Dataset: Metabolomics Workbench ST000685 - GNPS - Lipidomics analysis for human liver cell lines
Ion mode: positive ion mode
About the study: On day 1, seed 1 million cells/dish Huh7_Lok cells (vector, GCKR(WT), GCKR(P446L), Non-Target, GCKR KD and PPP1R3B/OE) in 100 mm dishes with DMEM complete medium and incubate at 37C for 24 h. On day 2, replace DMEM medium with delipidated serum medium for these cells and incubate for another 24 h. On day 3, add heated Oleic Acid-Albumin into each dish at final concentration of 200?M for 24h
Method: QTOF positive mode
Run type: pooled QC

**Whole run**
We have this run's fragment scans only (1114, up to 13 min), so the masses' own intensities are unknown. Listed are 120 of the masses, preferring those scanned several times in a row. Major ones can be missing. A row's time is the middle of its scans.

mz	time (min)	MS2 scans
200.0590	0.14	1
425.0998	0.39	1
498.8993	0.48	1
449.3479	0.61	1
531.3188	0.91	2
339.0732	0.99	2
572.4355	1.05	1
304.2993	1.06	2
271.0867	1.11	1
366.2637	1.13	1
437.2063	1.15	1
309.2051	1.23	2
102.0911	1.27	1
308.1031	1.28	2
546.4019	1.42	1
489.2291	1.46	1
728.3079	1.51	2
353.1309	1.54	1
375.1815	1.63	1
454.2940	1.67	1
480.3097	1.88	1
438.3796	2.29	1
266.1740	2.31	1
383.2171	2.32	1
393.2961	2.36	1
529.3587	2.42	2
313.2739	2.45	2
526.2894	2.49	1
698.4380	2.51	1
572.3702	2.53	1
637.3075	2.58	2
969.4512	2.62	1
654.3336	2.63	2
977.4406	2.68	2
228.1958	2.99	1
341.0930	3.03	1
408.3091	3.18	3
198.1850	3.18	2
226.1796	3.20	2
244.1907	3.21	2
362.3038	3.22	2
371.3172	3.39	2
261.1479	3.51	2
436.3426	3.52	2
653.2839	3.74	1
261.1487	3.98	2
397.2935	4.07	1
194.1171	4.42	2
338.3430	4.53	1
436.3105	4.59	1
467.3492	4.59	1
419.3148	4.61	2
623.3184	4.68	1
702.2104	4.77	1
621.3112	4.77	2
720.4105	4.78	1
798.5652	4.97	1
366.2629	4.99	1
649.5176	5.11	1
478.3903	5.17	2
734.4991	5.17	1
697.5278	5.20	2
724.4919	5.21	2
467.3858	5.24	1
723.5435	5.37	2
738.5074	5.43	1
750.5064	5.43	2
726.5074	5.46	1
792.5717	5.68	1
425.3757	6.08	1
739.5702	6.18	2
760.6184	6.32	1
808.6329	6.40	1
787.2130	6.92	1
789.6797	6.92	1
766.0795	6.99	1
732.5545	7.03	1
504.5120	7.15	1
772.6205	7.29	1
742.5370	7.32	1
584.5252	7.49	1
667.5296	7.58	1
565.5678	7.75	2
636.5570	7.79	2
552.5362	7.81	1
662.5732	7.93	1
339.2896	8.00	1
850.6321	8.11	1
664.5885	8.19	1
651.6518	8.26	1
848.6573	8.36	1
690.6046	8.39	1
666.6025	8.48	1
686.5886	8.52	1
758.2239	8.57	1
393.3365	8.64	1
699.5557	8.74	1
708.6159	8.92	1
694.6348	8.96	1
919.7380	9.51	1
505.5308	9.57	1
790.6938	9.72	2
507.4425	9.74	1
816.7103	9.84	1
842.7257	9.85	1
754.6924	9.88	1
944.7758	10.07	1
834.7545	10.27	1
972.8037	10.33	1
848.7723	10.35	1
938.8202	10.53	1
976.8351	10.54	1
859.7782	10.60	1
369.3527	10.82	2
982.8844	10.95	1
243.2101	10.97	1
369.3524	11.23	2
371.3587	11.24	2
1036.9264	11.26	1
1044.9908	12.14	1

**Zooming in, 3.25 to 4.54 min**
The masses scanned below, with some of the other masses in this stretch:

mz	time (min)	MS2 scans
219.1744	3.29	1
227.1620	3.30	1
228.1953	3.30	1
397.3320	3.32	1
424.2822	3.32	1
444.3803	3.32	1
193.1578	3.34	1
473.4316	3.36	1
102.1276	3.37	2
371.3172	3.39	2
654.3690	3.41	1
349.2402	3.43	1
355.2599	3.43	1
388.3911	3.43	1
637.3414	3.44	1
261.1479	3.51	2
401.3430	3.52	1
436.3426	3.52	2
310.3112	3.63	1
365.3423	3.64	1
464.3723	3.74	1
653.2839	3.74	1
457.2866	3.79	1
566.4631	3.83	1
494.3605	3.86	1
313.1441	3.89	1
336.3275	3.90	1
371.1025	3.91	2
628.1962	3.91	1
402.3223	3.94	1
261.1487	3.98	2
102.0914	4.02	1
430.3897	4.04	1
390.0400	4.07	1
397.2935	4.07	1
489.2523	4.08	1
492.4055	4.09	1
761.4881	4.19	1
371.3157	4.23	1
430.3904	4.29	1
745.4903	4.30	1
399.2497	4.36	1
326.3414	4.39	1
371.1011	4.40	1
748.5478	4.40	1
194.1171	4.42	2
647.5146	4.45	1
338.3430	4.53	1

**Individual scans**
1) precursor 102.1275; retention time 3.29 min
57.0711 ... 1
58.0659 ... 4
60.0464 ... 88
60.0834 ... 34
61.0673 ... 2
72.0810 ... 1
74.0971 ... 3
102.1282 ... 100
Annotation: Tentative composition C6H16N+.

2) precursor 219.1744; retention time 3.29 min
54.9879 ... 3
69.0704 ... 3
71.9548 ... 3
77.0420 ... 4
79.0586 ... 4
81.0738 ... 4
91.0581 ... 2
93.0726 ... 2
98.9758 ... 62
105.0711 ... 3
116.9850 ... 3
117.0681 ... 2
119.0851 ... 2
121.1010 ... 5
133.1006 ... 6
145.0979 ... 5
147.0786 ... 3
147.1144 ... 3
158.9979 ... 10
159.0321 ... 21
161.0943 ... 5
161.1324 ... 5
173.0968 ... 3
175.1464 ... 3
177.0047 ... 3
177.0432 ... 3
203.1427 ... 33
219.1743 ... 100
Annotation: Likely formula C15H22O ([M+H]+, ion C15H23O+).

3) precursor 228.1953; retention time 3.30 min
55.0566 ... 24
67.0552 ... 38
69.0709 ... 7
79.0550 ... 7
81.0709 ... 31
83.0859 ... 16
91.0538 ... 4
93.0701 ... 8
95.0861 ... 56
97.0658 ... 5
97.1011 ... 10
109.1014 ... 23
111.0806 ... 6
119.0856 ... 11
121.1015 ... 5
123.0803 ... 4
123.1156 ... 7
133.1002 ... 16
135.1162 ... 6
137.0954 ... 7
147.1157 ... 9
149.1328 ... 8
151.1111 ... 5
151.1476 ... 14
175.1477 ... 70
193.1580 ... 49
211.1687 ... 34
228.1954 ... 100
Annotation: Ion formula C13H26NO2+; adduct and structure open.
Annotated peaks: 228.1954 = C13H26NO2+ (precursor); 211.1687 = C13H23O2+ (NH3 lost); 193.1580 = C13H21O+ (H2O + NH3 lost); 175.1477 = C13H19+ (2 H2O + NH3 lost); 151.1476 = C11H19+ (C2H7NO2 lost); 151.1111 = C10H15O+; 149.1328 = C11H17+; 147.1157 = C11H15+; 135.1162 = C10H15+; 133.1002 = C10H13+; 123.0803 = C8H11O+; 121.1015 = C9H13+; 119.0856 = C9H11+; 111.0806 = C7H11O+; 109.1014 = C8H13+; 97.1011 = C7H13+; 95.0861 = C7H11+; 93.0701 = C7H9+; 91.0538 = C7H7+; 83.0859 = C6H11+; 79.0550 = C6H7+

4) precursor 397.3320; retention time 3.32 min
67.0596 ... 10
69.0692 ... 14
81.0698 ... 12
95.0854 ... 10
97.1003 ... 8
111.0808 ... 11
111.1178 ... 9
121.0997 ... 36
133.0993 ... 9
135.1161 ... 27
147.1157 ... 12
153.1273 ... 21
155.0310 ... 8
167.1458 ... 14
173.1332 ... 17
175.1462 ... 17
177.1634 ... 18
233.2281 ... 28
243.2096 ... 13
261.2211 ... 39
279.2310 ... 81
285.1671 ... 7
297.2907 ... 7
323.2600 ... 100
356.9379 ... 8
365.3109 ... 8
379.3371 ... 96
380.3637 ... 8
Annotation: Tentative composition C24H45O4+. The call may need more than this one scan.

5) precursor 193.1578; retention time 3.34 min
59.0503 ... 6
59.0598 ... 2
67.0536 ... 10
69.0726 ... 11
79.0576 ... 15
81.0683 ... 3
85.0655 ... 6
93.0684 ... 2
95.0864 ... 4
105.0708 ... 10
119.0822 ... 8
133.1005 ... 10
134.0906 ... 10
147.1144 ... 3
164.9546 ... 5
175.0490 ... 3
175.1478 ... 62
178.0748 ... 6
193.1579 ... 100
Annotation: Ion formula C13H21O+; adduct and structure open. May be an in-source fragment.
Annotated peaks: 193.1579 = C13H21O+ (precursor); 175.1478 = C13H19+ (H2O lost); 133.1005 = C10H13+ (C3H8O lost); 85.0655 = C5H9O+; 67.0536 = C5H7+

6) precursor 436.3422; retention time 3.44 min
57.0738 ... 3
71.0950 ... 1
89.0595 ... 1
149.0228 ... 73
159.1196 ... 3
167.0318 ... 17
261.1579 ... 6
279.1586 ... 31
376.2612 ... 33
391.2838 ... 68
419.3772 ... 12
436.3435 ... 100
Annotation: Likely formula C26H42O4 ([M+NH4]+, ion C26H46NO4+).
Annotated peaks: 436.3435 = C26H46NO4+ (precursor); 391.2838 = C24H39O4+ (C2H7N lost); 376.2612 = C23H36O4+•; 279.1586 = C16H23O4+; 149.0228 = C8H5O3+

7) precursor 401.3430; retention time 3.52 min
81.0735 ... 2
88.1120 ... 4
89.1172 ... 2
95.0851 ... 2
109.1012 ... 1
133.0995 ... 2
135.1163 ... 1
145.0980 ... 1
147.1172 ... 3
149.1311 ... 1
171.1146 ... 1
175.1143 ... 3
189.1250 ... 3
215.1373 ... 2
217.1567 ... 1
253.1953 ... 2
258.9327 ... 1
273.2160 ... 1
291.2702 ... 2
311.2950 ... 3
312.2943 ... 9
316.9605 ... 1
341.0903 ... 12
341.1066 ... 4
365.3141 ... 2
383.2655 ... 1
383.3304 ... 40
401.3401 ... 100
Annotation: Likely formula C27H44O2 ([M+H]+, ion C27H45O2+). Likely class: Steroids and steroid derivatives.
Possible structures (probability): alfacalcidol, C=C1C(=CC=C2CCCC3(C)C2CCC3C(C)CCCC(C)C)CC(O)CC1O as [M+H]+: 0.27; 7-Dehydrocholesterol 5,6-oxide, CC(C)CCCC(C)C1CCC2C3=CC4OC45CC(O)CCC5(C)C3CCC21C as [M+H]+: 0.09; cholesta-5,7-dien-3beta,25-diol, CC(CCCC(C)(C)O)C1CCC2C3=CC=C4CC(O)CCC4(C)C3CCC21C as [M+H]+: 0.08; 7-Oxocholesterol, CC(C)CCCC(C)C1CCC2C3C(=O)C=C4CC(O)CCC4(C)C3CCC12C as [M+H]+: 0.06; cholestan-6-oxo-3,5-diol (LMST01010126), CC(C)CCCC(C)C1CCC2C3CC(=O)C4(O)CC(O)CCC4(C)C3CCC12C as [M+H-H2O]+: 0.03; something else: 0.47
Annotated peaks: 401.3401 = C27H45O2+ (precursor); 383.3304 = C27H43O+ (H2O lost); 311.2950 = C20H39O2+ (C7H6 lost); 147.1172 = C11H15+; 95.0851 = C7H11+

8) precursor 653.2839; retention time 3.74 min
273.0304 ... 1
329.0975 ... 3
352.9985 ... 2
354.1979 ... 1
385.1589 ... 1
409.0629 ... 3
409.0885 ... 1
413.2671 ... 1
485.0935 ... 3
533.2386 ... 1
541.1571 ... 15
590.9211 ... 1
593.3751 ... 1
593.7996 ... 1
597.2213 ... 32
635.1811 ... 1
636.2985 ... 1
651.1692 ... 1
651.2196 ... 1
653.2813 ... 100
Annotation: Level 4: C36H39F3N2O6 | [M+H]+.
Annotated peaks: 653.2813 = C36H40F3N2O6+ (precursor); 597.2213 = C32H32F3N2O6+ (C4H8 lost); 541.1571 = C28H24F3N2O6+; 485.0935 = C24H16F3N2O6+

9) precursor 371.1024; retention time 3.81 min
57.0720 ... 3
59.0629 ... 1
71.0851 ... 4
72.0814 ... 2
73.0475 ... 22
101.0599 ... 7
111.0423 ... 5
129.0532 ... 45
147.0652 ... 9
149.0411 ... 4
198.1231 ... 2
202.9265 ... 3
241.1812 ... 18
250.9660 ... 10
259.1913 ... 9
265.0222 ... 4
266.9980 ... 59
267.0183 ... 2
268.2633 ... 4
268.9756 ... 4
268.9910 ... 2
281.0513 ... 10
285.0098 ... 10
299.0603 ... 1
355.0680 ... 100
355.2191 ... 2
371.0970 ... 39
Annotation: Likely siloxane background ion.

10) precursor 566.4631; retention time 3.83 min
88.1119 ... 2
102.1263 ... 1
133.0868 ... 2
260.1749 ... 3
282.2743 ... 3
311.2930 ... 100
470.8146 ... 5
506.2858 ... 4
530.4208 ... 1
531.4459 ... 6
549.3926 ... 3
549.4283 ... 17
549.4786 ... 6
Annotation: Tentative composition C30H64NO8+. A better scan would help confirm this.
Annotated peaks: 311.2930 = C20H39O2+

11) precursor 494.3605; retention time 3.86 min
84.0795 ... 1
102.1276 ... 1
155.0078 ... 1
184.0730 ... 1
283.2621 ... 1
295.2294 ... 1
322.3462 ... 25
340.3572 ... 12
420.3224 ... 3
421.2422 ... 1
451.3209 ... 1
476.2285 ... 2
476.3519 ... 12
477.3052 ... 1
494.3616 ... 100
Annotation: [M+H]+ of LPE O-20:1, C25H52NO6P.
Annotated peaks: 494.3616 = C25H53NO6P+ (precursor); 476.3519 = C25H51NO5P+ (H2O lost); 420.3224 = C22H47NO4P+ (C3H6O2 lost); 340.3572 = C22H46NO+; 322.3462 = C22H44N+

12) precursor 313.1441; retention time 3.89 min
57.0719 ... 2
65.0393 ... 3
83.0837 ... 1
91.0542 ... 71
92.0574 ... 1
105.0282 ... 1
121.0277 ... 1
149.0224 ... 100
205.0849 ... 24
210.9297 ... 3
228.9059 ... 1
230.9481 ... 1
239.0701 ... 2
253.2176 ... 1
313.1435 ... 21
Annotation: Tentatively Benzyl butyl phthalate, CCCCOC(=O)c1ccccc1C(=O)OCc1ccccc1 or a related isomer (C19H20O4, [M+H]+). Likely class: Benzene and substituted derivatives.
Annotated peaks: 313.1435 = C19H21O4+ (precursor); 205.0849 = C12H13O3+; 149.0224 = C8H5O3+; 91.0542 = C7H7+

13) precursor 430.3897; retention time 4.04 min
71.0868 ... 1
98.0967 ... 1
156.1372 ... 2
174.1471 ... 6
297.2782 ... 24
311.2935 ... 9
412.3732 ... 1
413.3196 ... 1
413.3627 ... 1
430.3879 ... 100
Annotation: Ion formula C25H52NO4+; adduct and structure open. Likely class: Fatty Acyls.
Annotated peaks: 430.3879 = C25H52NO4+ (precursor); 413.3627 = C25H49O4+ (NH3 lost); 311.2935 = C20H39O2+; 297.2782 = C19H37O2+; 156.1372 = C9H18NO+

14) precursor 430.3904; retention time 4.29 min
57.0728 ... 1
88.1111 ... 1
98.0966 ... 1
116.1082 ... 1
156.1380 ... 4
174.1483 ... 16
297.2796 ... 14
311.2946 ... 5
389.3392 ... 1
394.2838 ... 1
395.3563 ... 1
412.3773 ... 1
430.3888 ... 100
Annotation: Likely formula C25H51NO4 ([M+H]+, ion C25H52NO4+). Likely class: Fatty Acyls.
Possible structures for C25H51NO4 [M+H]+ (probability): CCCCCCCCCCCCCCCC(=O)OC(C)CN(CC(C)O)CC(C)O (in silico): 0.17; something else: 0.83
Annotated peaks: 430.3888 = C25H52NO4+ (precursor); 412.3773 = C25H50NO3+ (H2O lost); 311.2946 = C20H39O2+; 297.2796 = C19H37O2+; 174.1483 = C9H20NO2+; 156.1380 = C9H18NO+; 98.0966 = C6H12N+; 88.1111 = C5H14N+

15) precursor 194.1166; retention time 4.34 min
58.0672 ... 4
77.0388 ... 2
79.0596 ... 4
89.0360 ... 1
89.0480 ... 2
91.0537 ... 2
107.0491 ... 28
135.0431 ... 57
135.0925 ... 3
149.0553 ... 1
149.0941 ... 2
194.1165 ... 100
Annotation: Ion formula C11H16NO2+; adduct and structure open.
Possible structures (probability): (4-carboxyphenyl)methyl-trimethylazanium, C[N+](C)(C)Cc1ccc(C(=O)O)cc1 as [M]+: 0.14; 2-phenyl-2-(trimethylazaniumyl)acetate, C[N+](C)(C)C(C(=O)[O-])c1ccccc1 as [M+H]+: 0.03; C[N+](C)(C)CC(=O)c1ccc(O)cc1 as [M]+ (in silico): 0.03; something else: 0.80
Annotated peaks: 194.1165 = C11H16NO2+ (precursor); 135.0431 = C8H7O2+ (C3H9N lost); 107.0491 = C7H7O+ (C4H9NO lost); 91.0537 = C7H7+

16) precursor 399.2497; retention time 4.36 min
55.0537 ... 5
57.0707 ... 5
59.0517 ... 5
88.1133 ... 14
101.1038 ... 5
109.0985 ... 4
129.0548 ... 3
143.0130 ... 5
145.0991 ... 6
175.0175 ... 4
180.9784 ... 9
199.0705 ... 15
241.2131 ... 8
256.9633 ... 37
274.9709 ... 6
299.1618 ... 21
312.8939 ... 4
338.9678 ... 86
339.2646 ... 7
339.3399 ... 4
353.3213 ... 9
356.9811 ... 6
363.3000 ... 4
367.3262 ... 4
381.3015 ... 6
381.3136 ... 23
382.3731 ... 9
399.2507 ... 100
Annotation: Small ions: 57.0707 C4H9+, 55.0537 C4H7+. No formula scored well. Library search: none.

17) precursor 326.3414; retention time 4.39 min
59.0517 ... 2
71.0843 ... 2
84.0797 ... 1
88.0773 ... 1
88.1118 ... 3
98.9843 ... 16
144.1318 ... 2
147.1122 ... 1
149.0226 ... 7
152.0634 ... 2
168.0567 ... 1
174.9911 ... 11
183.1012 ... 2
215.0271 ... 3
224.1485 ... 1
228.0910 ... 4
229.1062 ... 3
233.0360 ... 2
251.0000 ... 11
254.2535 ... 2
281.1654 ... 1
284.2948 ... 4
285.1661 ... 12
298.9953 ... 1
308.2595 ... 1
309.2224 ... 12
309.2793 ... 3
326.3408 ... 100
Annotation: Precursor loses C3H6 to 284.2948. Small ions: 88.1118 C5H14N+, 84.0797 C5H10N+. No formula scored well. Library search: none.

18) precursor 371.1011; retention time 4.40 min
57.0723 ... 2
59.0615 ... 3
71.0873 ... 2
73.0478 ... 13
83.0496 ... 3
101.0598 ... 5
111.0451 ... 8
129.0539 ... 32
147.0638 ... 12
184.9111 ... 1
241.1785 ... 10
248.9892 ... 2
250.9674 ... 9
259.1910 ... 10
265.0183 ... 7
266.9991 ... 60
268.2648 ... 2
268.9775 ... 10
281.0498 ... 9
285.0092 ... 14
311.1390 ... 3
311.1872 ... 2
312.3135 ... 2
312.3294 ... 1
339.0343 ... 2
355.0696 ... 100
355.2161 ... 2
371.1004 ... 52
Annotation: Likely siloxane background ion.

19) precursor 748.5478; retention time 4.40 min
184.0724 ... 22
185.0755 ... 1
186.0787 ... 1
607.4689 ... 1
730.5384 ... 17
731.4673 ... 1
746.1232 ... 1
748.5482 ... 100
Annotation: No formula scored well. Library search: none.

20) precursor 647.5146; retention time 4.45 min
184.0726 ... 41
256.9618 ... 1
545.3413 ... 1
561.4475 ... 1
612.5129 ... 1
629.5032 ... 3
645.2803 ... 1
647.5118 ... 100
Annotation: Level 3: SM 30:1;O2 | C35H71N2O6P | [M+H]+. Only the total of carbons and double bonds is known.
Annotated peaks: 647.5118 = C35H72N2O6P+ (precursor); 629.5032 = C35H70N2O5P+ (H2O lost); 184.0726 = C5H15NO4P+

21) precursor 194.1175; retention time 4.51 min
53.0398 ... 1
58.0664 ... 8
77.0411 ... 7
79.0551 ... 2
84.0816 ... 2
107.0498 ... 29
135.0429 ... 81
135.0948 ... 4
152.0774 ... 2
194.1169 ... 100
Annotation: Tentatively (4-carboxyphenyl)methyl-trimethylazanium, C[N+](C)(C)Cc1ccc(C(=O)O)cc1 or a related isomer (C11H16NO2, [M]+).
Possible structures for C11H16NO2 [M]+ (probability): (4-carboxyphenyl)methyl-trimethylazanium, C[N+](C)(C)Cc1ccc(C(=O)O)cc1: 0.34; (3-carboxyphenyl)methyl-trimethylazanium, C[N+](C)(C)Cc1cccc(C(=O)O)c1: 0.06; something else: 0.60
Annotated peaks: 194.1169 = C11H16NO2+ (precursor); 135.0429 = C8H7O2+ (C3H9N lost); 107.0498 = C7H7O+ (C4H9NO lost)

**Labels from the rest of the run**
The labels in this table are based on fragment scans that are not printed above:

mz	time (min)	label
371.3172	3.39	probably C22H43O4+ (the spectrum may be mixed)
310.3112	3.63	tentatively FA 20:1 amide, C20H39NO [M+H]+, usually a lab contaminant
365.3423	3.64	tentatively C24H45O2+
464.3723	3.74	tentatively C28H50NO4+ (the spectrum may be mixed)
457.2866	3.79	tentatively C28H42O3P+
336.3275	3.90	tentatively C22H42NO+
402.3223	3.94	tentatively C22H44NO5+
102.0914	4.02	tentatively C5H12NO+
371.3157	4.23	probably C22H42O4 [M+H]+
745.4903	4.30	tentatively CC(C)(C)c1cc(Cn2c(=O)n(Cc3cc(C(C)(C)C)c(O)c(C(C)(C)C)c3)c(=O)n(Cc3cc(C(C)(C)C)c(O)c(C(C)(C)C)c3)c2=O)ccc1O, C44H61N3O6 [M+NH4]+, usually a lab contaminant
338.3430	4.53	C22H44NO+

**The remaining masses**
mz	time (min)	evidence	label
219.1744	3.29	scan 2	probably C15H22O [M+H]+
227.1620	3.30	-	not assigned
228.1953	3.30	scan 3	C13H26NO2+
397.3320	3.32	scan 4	tentatively C24H45O4+
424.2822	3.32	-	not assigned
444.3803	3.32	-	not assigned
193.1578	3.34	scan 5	probably C13H21O+
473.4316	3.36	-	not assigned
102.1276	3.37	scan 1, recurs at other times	tentatively C6H16N+ (perhaps background, or a peak's tail)
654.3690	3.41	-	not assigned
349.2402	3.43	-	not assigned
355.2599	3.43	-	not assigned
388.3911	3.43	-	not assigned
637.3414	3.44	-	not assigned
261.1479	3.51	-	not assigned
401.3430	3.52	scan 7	probably C27H44O2 [M+H]+
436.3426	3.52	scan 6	probably C26H42O4 [M+NH4]+
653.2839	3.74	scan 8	probably C36H39F3N2O6 [M+H]+
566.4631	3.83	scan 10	tentatively C30H64NO8+
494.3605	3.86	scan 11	LPE O-20:1, C25H52NO6P [M+H]+
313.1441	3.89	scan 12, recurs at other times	tentatively Benzyl butyl phthalate or an isomer, C19H20O4 [M+H]+, usually a lab contaminant (perhaps background, or a peak's tail)
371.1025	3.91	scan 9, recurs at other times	probably a siloxane background ion (perhaps background, or a peak's tail)
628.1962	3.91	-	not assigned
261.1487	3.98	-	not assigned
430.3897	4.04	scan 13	C25H52NO4+
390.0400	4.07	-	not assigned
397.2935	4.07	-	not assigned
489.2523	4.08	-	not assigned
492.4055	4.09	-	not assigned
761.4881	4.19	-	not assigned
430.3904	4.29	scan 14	probably C25H51NO4 [M+H]+
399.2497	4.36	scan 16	not assigned
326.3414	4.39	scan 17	not assigned
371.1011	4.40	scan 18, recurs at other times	probably a siloxane background ion (perhaps background, or a peak's tail)
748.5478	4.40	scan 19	not assigned
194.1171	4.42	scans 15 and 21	tentatively (4-carboxyphenyl)methyl-trimethylazanium or an isomer, C11H16NO2 [M]+, usually a lab contaminant
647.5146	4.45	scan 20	SM 30:1;O2, C35H71N2O6P [M+H]+